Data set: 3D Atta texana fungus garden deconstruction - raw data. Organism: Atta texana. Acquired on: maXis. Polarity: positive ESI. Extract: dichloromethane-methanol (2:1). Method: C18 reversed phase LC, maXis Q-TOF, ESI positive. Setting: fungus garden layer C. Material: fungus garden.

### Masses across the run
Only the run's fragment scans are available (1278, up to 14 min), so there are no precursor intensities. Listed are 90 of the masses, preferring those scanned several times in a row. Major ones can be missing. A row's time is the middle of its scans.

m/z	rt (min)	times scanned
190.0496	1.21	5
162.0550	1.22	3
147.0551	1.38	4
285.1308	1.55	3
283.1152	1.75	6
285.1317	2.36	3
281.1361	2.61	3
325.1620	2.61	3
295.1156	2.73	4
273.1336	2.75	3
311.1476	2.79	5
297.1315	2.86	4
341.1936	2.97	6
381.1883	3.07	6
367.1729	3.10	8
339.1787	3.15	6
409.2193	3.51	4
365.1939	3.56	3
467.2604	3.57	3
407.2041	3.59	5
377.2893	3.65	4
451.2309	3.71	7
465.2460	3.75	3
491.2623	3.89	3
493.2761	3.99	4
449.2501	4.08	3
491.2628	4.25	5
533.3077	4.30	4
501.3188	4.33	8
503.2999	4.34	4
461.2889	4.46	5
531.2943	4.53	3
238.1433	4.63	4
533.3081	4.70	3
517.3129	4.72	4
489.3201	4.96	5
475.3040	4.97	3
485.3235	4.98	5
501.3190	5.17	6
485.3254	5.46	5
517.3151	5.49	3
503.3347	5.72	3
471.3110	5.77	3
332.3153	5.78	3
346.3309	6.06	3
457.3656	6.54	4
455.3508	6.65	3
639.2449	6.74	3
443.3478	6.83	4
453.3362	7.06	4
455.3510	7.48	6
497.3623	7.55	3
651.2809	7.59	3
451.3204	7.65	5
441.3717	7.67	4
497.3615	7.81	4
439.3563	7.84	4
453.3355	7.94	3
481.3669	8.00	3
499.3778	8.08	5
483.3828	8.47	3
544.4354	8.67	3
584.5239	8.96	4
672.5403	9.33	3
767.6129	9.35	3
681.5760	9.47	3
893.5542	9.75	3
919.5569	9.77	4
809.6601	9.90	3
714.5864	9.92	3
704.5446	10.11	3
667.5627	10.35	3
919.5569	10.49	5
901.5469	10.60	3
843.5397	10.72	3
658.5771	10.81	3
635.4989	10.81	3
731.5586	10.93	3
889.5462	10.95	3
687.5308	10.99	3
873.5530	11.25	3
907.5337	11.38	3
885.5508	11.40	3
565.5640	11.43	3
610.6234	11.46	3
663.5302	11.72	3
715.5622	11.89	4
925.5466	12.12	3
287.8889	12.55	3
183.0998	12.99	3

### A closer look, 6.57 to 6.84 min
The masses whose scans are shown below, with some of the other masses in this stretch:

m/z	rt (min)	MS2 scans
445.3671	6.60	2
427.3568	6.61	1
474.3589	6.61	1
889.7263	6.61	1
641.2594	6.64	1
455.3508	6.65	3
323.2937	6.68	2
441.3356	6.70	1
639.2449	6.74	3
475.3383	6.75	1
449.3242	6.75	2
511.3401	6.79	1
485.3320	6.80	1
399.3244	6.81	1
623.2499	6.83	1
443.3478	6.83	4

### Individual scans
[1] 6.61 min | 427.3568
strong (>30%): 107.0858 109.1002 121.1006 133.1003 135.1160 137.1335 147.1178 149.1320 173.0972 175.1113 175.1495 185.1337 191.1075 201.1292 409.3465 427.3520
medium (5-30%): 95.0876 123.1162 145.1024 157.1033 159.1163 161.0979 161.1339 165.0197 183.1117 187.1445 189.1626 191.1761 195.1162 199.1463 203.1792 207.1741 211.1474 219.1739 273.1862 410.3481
Neutral losses: H2O to 409.3465. Small ions: 159.1163 C12H15+, 149.1320 C11H17+, 123.1162 C9H15+, 107.0858 C8H11+. No confident formula. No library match.

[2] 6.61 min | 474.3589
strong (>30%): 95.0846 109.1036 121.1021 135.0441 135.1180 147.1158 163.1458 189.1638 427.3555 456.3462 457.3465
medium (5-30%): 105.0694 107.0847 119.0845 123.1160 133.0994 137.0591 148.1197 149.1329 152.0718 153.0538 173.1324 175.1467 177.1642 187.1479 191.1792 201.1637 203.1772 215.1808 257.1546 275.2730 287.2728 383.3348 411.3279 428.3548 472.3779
The ion is C29H48NO4+. A better scan would help confirm this. Confidence 0.90.
Fragment ions:
m/z 456.3462 C29H46NO3+ loss of H2O
m/z 287.2728 C21H35+
m/z 275.2730 C20H35+
m/z 257.1546 C17H21O2+
m/z 201.1637 C15H21+
m/z 191.1792 C14H23+
m/z 189.1638 C14H21+
m/z 187.1479 C14H19+
m/z 177.1642 C13H21+
m/z 173.1324 C13H17+
m/z 153.0538 C8H9O3+
m/z 149.1329 C11H17+
m/z 137.0591 C8H9O2+
m/z 135.0441 C8H7O2+
m/z 123.1160 C9H15+
m/z 119.0845 C9H11+
m/z 107.0847 C8H11+
m/z 105.0694 C8H9+
m/z 95.0846 C7H11+

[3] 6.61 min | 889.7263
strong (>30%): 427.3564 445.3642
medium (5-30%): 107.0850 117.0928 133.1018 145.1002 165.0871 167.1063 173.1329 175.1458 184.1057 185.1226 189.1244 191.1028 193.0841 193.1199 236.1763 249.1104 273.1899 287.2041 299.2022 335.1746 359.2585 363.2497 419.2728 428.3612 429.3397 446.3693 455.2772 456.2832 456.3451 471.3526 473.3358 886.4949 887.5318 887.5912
The ion is C58H97O6+. A better scan would help confirm this.

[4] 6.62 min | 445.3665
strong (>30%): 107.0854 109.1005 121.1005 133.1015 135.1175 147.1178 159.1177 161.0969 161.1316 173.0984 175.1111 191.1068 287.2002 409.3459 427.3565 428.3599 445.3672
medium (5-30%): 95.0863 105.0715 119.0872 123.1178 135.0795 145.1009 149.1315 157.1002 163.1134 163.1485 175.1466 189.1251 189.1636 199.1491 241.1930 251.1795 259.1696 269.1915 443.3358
The ion is C29H49O3+. Confidence 1.00. Class: Steroids and steroid derivatives.
Fragment ions:
m/z 445.3672 C29H49O3+ (precursor)
m/z 427.3565 C29H47O2+ loss of H2O
m/z 409.3459 C29H45O+ loss of 2 H2O
m/z 287.2002 C19H27O2+
m/z 259.1696 C17H23O2+
m/z 191.1068 C12H15O2+
m/z 189.1636 C14H21+
m/z 175.1111 C12H15O+
m/z 163.1485 C12H19+
m/z 161.1316 C12H17+
m/z 161.0969 C11H13O+
m/z 157.1002 C12H13+
m/z 149.1315 C11H17+
m/z 135.0795 C9H11O+
m/z 109.1005 C8H13+
m/z 107.0854 C8H11+
m/z 95.0863 C7H11+

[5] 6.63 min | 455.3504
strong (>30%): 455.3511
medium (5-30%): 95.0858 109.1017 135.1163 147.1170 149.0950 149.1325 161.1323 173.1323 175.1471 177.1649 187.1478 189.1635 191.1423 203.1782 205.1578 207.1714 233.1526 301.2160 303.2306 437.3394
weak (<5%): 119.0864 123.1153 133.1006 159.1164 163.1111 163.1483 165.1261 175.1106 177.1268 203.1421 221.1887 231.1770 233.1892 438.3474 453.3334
The ion is C30H47O3+. Confidence 0.99. Class: Prenol lipids.
Fragment ions:
m/z 455.3511 C30H47O3+ (precursor)
m/z 438.3474 C30H46O2+•
m/z 437.3394 C30H45O2+ loss of H2O
m/z 303.2306 C20H31O2+
m/z 301.2160 C20H29O2+
m/z 233.1892 C16H25O+
m/z 233.1526 C15H21O2+
m/z 221.1887 C15H25O+
m/z 205.1578 C14H21O+
m/z 203.1782 C15H23+
m/z 203.1421 C14H19O+
m/z 191.1423 C13H19O+
m/z 189.1635 C14H21+
m/z 187.1478 C14H19+
m/z 177.1268 C12H17O+
m/z 175.1471 C13H19+
m/z 175.1106 C12H15O+
m/z 173.1323 C13H17+
m/z 163.1483 C12H19+
m/z 163.1111 C11H15O+
m/z 161.1323 C12H17+
m/z 159.1164 C12H15+
m/z 149.1325 C11H17+
m/z 149.0950 C10H13O+
m/z 109.1017 C8H13+
m/z 95.0858 C7H11+

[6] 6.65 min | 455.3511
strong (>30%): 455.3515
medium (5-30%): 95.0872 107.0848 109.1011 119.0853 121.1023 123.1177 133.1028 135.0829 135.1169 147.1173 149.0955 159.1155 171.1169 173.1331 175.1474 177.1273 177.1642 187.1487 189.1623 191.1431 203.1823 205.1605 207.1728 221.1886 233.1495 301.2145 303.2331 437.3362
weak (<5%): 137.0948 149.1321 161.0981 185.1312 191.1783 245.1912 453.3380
The ion is C30H47O3+. Confidence 1.00. Class: Prenol lipids.
Fragment ions:
m/z 455.3515 C30H47O3+ (precursor)
m/z 303.2331 C20H31O2+
m/z 301.2145 C20H29O2+
m/z 191.1783 C14H23+
m/z 191.1431 C13H19O+
m/z 187.1487 C14H19+
m/z 177.1642 C13H21+
m/z 177.1273 C12H17O+
m/z 175.1474 C13H19+
m/z 173.1331 C13H17+
m/z 171.1169 C13H15+
m/z 149.1321 C11H17+
m/z 149.0955 C10H13O+
m/z 123.1177 C9H15+
m/z 119.0853 C9H11+
m/z 109.1011 C8H13+
m/z 107.0848 C8H11+

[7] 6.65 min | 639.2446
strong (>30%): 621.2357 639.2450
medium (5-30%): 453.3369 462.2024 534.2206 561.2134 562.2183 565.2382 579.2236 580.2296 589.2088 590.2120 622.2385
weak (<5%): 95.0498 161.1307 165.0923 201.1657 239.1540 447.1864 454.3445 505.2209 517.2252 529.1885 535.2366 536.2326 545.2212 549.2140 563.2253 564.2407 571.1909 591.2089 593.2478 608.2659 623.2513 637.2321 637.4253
C35H35N4O8+; most likely C35H34N4O8 as [M+H]+. No structure assigned. Confidence 0.94. Class: Tetrapyrroles and derivatives.
Fragment ions:
m/z 639.2450 C35H35N4O8+ (precursor)
m/z 621.2357 C35H33N4O7+ loss of H2O
m/z 589.2088 C34H29N4O6+
m/z 579.2236 C33H31N4O6+ loss of C2H4O2
m/z 562.2183 C30H32N3O8+ loss of C5H3N
m/z 561.2134 C33H29N4O5+ loss of C2H6O3
m/z 549.2140 C32H29N4O5+ loss of C3H6O3
m/z 535.2366 C34H33NO5+•
m/z 534.2206 C29H32N3O7+
m/z 529.1885 C32H25N4O4+
m/z 517.2252 C32H29N4O3+
m/z 462.2024 C26H28N3O5+
m/z 239.1540 C16H19N2+
m/z 95.0498 C6H7O+

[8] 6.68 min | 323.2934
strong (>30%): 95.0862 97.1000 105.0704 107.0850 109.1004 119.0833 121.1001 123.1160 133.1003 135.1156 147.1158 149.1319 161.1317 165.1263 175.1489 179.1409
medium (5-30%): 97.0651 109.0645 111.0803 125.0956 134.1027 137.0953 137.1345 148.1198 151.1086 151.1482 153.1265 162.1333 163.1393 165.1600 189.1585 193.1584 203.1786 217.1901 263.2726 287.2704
The ion is C21H39O2+. Confidence 0.97.
Fragment ions:
m/z 263.2726 C19H35+ loss of C2H4O2
m/z 193.1584 C13H21O+
m/z 175.1489 C13H19+
m/z 165.1263 C11H17O+
m/z 161.1317 C12H17+
m/z 153.1265 C10H17O+
m/z 151.1482 C11H19+
m/z 149.1319 C11H17+
m/z 137.0953 C9H13O+
m/z 125.0956 C8H13O+
m/z 123.1160 C9H15+
m/z 111.0803 C7H11O+
m/z 109.1004 C8H13+
m/z 109.0645 C7H9O+
m/z 107.0850 C8H11+
m/z 105.0704 C8H9+
m/z 97.0651 C6H9O+
m/z 95.0862 C7H11+

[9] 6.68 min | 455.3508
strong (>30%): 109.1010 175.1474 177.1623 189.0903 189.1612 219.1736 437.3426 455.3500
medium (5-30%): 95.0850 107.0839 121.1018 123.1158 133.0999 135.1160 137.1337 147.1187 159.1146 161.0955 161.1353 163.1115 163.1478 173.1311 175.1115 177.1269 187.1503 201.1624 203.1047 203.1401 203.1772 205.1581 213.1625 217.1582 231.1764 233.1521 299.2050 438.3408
The ion is C30H47O3+. Confidence 1.00.
Fragment ions:
m/z 455.3500 C30H47O3+ (precursor)
m/z 437.3426 C30H45O2+ loss of H2O
m/z 219.1736 C15H23O+
m/z 217.1582 C15H21O+
m/z 213.1625 C16H21+
m/z 205.1581 C14H21O+
m/z 189.0903 C12H13O2+
m/z 177.1269 C12H17O+
m/z 175.1474 C13H19+
m/z 175.1115 C12H15O+
m/z 163.1478 C12H19+
m/z 163.1115 C11H15O+
m/z 161.0955 C11H13O+
m/z 123.1158 C9H15+
m/z 109.1010 C8H13+
m/z 95.0850 C7H11+

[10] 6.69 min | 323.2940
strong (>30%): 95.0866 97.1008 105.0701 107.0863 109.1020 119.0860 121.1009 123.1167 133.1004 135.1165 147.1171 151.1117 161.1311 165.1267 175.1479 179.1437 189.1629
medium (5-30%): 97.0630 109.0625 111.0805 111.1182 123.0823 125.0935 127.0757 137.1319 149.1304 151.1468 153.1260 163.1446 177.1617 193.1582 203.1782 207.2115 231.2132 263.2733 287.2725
The ion is C21H39O2+. Confidence 0.97.
Fragment ions:
m/z 287.2725 C21H35+ loss of 2 H2O
m/z 263.2733 C19H35+ loss of C2H4O2
m/z 207.2115 C15H27+
m/z 193.1582 C13H21O+
m/z 179.1437 C12H19O+
m/z 175.1479 C13H19+
m/z 165.1267 C11H17O+
m/z 151.1117 C10H15O+
m/z 137.1319 C10H17+
m/z 127.0757 C7H11O2+
m/z 123.1167 C9H15+
m/z 119.0860 C9H11+
m/z 111.0805 C7H11O+
m/z 109.1020 C8H13+
m/z 107.0863 C8H11+
m/z 105.0701 C8H9+
m/z 97.1008 C7H13+

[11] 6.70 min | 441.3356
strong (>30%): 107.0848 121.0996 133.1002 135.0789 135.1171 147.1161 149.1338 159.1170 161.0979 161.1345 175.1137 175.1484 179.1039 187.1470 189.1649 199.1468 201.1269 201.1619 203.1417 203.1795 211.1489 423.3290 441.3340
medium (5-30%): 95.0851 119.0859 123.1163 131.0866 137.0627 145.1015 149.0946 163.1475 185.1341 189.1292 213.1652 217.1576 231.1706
The ion is C29H45O3+.

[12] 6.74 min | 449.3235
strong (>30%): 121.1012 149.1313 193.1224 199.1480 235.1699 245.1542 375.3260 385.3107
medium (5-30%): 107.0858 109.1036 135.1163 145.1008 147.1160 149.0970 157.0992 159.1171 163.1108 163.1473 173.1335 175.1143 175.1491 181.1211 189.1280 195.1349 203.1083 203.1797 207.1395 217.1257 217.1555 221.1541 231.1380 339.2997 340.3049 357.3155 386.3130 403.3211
Best ion formula, uncertain: C27H45O5+. A better scan would help confirm this. Confidence 0.84.
Fragment ions:
m/z 403.3211 C26H43O3+ loss of CH2O2
m/z 385.3107 C26H41O2+ loss of CH2O2 + H2O
m/z 375.3260 C25H43O2+ loss of C2H2O3
m/z 357.3155 C25H41O+ loss of C2H4O4
m/z 245.1542 C16H21O2+
m/z 235.1699 C15H23O2+
m/z 231.1380 C15H19O2+
m/z 221.1541 C14H21O2+
m/z 203.1797 C15H23+
m/z 199.1480 C15H19+
m/z 193.1224 C12H17O2+
m/z 189.1280 C13H17O+
m/z 163.1473 C12H19+
m/z 163.1108 C11H15O+
m/z 159.1171 C12H15+
m/z 107.0858 C8H11+

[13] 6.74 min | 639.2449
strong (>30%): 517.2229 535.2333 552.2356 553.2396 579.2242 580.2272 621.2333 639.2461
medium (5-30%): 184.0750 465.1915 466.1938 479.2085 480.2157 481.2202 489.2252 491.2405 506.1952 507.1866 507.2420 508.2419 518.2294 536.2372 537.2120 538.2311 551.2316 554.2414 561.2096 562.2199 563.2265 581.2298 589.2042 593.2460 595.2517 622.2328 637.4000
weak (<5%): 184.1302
C35H35N4O8+; most likely C35H34N4O8 as [M+H]+. No structure assigned. Confidence 0.95.
Fragment ions:
m/z 639.2461 C35H35N4O8+ (precursor)
m/z 621.2333 C35H33N4O7+ loss of H2O
m/z 595.2517 C34H35N4O6+ loss of CO2
m/z 579.2242 C33H31N4O6+ loss of C2H4O2
m/z 563.2265 C33H31N4O5+ loss of C2H4O3
m/z 561.2096 C30H31N3O8+•
m/z 551.2316 C34H33NO6+•
m/z 537.2120 C31H29N4O5+
m/z 518.2294 C29H32N3O6+
m/z 507.2420 C33H33NO4+•
m/z 507.1866 C26H27N4O7+
m/z 506.1952 C32H28NO5+
m/z 480.2157 C31H30NO4+
m/z 184.0750 C12H10NO+

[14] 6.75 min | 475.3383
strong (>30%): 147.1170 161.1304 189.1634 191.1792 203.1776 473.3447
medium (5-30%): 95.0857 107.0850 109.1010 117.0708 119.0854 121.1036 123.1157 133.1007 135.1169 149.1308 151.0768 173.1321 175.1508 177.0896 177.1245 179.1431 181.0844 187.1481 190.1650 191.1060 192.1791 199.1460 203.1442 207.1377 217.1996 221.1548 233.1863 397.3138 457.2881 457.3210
Small ions: 173.1321 C13H17+, 119.0854 C9H11+, 109.1010 C8H13+, 107.0850 C8H11+, 95.0857 C7H11+. No confident formula. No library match.

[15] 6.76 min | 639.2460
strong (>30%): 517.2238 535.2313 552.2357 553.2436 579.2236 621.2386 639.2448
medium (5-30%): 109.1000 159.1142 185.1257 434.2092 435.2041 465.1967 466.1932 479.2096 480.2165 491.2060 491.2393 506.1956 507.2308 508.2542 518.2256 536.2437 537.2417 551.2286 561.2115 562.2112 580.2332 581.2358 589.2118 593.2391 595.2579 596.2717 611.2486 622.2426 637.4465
C35H35N4O8+; most likely C35H34N4O8 as [M+H]+. No structure assigned. Confidence 0.94. Class: Tetrapyrroles and derivatives.
Fragment ions:
m/z 639.2448 C35H35N4O8+ (precursor)
m/z 622.2426 C35H34N4O7+•
m/z 611.2486 C34H35N4O7+ loss of CO
m/z 593.2391 C34H33N4O6+ loss of CH2O2
m/z 579.2236 C33H31N4O6+ loss of C2H4O2
m/z 561.2115 C33H29N4O5+ loss of C2H6O3
m/z 553.2436 C32H33N4O5+ loss of C3H2O3
m/z 551.2286 C32H31N4O5+ loss of C3H4O3
m/z 536.2437 C34H34NO5+
m/z 506.1956 C32H28NO5+
m/z 480.2165 C31H30NO4+

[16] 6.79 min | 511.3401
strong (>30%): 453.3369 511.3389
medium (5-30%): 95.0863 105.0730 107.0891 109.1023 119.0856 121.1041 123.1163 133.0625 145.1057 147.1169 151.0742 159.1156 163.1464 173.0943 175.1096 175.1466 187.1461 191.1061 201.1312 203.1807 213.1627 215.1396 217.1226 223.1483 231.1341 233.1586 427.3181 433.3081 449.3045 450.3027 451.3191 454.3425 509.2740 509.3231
Best ion formula, uncertain: C30H48NaO5+. Another ion of the same compound would help confirm this. Confidence 0.58.
Fragment ions:
m/z 511.3389 C30H48NaO5+ (precursor)
m/z 453.3369 C30H45O3+
m/z 231.1341 C13H20NaO2+
m/z 223.1483 C17H19+
m/z 217.1226 C14H17O2+
m/z 215.1396 C13H20NaO+
m/z 213.1627 C16H21+
m/z 191.1061 C12H15O2+
m/z 175.1096 C10H16NaO+
m/z 173.0943 C10H14NaO+
m/z 151.0742 C9H11O2+
m/z 133.0625 C7H10NaO+
m/z 123.1163 C9H15+
m/z 119.0856 C9H11+
m/z 95.0863 C7H11+

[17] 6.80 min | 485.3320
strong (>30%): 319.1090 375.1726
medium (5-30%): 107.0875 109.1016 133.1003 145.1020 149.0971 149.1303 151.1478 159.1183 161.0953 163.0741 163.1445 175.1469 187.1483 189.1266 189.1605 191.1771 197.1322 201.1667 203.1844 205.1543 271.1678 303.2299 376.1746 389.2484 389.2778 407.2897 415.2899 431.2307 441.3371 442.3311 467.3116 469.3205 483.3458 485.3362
Small ions: 151.1478 C11H19+, 109.1016 C8H13+. No confident formula. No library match.

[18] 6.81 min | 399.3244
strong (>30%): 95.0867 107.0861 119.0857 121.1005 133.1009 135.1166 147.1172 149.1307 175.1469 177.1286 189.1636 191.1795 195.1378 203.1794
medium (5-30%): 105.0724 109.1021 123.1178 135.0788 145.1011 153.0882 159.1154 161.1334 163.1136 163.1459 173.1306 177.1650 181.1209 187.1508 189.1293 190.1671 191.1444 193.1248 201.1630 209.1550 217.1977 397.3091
Best ion formula, uncertain: C27H43O2+. Confidence 0.82.
Fragment ions:
m/z 203.1794 C15H23+
m/z 201.1630 C15H21+
m/z 195.1378 C12H19O2+
m/z 191.1795 C14H23+
m/z 189.1636 C14H21+
m/z 119.0857 C9H11+
m/z 107.0861 C8H11+

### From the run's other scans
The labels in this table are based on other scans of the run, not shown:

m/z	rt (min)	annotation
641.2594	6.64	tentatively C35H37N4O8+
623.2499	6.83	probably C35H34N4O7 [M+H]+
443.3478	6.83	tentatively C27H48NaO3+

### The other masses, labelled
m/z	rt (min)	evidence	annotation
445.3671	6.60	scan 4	C29H49O3+
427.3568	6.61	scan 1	unassigned
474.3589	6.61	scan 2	probably C29H48NO4+
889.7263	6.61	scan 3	probably C58H97O6+
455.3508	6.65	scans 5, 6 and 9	C30H47O3+
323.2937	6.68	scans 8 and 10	C21H39O2+
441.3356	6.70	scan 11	probably C29H45O3+
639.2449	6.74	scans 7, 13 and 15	probably C35H34N4O8 [M+H]+
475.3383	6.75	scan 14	unassigned
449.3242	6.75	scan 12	tentatively C27H45O5+
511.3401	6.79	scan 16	tentatively C30H48NaO5+
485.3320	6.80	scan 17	unassigned
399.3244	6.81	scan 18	tentatively C27H43O2+